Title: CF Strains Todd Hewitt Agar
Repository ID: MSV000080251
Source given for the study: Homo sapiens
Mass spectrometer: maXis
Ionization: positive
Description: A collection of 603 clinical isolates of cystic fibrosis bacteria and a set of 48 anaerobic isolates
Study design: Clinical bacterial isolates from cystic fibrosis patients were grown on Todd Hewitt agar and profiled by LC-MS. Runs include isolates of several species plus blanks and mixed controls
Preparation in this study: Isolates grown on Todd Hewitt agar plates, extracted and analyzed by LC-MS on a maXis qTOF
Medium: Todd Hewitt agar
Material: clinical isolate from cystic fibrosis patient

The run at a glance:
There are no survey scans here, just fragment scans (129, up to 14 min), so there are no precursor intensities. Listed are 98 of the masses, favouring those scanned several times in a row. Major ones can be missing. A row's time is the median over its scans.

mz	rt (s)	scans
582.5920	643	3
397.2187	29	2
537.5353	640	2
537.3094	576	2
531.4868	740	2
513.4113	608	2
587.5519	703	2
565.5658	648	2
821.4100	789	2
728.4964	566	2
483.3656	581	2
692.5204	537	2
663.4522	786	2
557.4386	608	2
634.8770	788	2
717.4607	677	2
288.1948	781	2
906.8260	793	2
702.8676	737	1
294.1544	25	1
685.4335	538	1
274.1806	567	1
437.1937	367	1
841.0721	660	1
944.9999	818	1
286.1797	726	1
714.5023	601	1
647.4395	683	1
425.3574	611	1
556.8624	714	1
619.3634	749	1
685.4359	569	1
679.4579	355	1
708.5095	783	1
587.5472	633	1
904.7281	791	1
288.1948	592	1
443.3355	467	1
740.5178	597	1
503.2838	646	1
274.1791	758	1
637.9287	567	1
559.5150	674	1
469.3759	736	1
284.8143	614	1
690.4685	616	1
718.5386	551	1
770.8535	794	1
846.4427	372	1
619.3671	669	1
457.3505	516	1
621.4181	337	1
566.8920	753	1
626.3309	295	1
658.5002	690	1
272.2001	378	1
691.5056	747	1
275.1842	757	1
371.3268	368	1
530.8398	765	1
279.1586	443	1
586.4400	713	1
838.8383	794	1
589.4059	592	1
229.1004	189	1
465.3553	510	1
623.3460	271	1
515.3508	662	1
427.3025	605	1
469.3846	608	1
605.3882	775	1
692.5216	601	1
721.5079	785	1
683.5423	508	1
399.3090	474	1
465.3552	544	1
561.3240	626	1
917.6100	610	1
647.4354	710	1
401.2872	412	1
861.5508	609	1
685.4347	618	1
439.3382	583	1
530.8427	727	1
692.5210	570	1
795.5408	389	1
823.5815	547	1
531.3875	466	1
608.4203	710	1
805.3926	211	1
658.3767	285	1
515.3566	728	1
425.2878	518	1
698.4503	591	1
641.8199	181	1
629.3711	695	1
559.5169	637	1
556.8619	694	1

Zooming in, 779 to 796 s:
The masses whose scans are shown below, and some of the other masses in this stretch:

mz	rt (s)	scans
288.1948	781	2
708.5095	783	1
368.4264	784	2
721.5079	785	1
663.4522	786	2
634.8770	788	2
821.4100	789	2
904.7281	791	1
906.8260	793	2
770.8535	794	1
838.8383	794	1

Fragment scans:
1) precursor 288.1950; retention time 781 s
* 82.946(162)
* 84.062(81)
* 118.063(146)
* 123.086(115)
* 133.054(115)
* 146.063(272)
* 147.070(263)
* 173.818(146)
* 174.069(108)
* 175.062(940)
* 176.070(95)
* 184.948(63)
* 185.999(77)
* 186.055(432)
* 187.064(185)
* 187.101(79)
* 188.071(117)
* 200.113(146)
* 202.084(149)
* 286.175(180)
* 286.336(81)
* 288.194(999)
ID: Composition C18H26NO2+; not identified further.

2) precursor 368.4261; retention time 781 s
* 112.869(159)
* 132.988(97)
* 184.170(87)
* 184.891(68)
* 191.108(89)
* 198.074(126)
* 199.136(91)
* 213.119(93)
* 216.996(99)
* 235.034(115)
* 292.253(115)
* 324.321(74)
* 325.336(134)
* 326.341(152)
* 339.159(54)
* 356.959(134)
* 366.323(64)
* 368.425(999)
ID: Best ion formula, uncertain: C25H54N+. A better scan would help confirm this.

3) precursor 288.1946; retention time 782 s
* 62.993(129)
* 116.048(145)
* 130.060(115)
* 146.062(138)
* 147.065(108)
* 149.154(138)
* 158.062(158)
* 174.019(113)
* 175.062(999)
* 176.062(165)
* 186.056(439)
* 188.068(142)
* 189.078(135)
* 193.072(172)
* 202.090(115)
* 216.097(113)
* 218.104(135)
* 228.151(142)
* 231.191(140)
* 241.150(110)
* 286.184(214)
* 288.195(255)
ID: Best ion formula, uncertain: C18H26NO2+. Much of the strong signal is not assigned to this ion.

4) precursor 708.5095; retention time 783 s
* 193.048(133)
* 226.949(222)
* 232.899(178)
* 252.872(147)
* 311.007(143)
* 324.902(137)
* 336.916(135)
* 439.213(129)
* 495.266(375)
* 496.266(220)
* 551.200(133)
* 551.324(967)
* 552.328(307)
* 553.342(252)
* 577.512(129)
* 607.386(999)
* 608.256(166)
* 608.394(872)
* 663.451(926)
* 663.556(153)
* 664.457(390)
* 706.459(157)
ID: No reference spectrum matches. Formula candidates: C37H76NO7P2+, score 0.19. Losses from the precursor: C2H7N to 663.451.

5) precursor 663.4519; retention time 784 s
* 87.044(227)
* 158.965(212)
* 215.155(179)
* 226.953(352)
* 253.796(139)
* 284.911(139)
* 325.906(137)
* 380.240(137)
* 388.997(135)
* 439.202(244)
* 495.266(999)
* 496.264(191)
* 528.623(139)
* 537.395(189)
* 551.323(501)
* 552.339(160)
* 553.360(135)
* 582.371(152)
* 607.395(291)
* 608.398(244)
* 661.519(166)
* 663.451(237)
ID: Tentatively Tris(2,4-di-tert-butylphenyl)phosphate, CC(C)(C)c1ccc(OP(=O)(Oc2ccc(C(C)(C)C)cc2C(C)(C)C)Oc2ccc(C(C)(C)C)cc2C(C)(C)C)c(C(C)(C)C)c1 or a related isomer (C42H63O4P, [M+H]+).

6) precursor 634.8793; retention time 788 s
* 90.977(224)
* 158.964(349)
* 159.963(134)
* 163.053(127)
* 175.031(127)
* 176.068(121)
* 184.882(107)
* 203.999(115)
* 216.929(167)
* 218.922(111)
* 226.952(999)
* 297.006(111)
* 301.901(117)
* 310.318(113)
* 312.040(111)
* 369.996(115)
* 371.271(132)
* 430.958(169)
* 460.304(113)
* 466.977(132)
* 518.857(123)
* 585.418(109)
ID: Likely salt cluster ion. A better scan would help confirm this.

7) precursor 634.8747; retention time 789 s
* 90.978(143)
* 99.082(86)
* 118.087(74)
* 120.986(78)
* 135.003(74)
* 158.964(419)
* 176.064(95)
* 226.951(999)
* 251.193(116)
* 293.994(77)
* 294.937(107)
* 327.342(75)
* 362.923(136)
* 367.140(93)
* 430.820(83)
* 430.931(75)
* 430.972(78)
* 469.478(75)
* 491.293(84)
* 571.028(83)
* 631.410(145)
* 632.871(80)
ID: Likely salt cluster ion. A better scan would help confirm this.

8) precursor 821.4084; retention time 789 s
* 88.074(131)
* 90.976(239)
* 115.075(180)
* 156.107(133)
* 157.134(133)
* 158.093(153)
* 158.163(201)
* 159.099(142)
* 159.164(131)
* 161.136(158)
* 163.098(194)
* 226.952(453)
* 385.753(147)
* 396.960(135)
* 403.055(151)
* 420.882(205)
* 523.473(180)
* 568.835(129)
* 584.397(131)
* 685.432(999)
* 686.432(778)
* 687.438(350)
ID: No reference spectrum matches. No formula scored well. Low-mass fragments fit 158.163 C8H20N3+, 157.134 C8H17N2O+, 88.074 C4H10NO+.

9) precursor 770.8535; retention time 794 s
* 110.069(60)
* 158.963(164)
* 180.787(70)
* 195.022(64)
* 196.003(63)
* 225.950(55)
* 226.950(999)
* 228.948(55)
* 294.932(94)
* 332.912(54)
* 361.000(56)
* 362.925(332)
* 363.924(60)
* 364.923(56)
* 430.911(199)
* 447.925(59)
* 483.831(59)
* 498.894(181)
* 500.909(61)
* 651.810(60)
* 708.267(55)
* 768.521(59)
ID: Likely salt cluster ion. A better scan would help confirm this.

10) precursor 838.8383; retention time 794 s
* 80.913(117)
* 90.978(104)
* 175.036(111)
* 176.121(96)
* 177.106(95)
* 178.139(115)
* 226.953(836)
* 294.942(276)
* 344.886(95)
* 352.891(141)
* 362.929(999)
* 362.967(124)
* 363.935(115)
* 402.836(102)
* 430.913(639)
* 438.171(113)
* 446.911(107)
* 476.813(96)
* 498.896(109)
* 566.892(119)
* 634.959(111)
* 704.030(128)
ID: Likely salt cluster ion. A better scan would help confirm this.

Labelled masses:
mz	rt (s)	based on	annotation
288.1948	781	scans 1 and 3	probably C18H26NO2+
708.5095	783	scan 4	unknown
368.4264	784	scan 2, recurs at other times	tentatively C25H54N+ (perhaps background, or a peak's tail)
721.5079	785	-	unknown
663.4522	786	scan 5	tentatively Tris(2,4-di-tert-butylphenyl)phosphate or an isomer, C42H63O4P [M+H]+, usually a lab contaminant
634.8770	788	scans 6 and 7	probably a salt cluster ion
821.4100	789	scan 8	unknown
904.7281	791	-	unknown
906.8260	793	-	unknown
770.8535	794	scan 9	probably a salt cluster ion
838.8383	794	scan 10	probably a salt cluster ion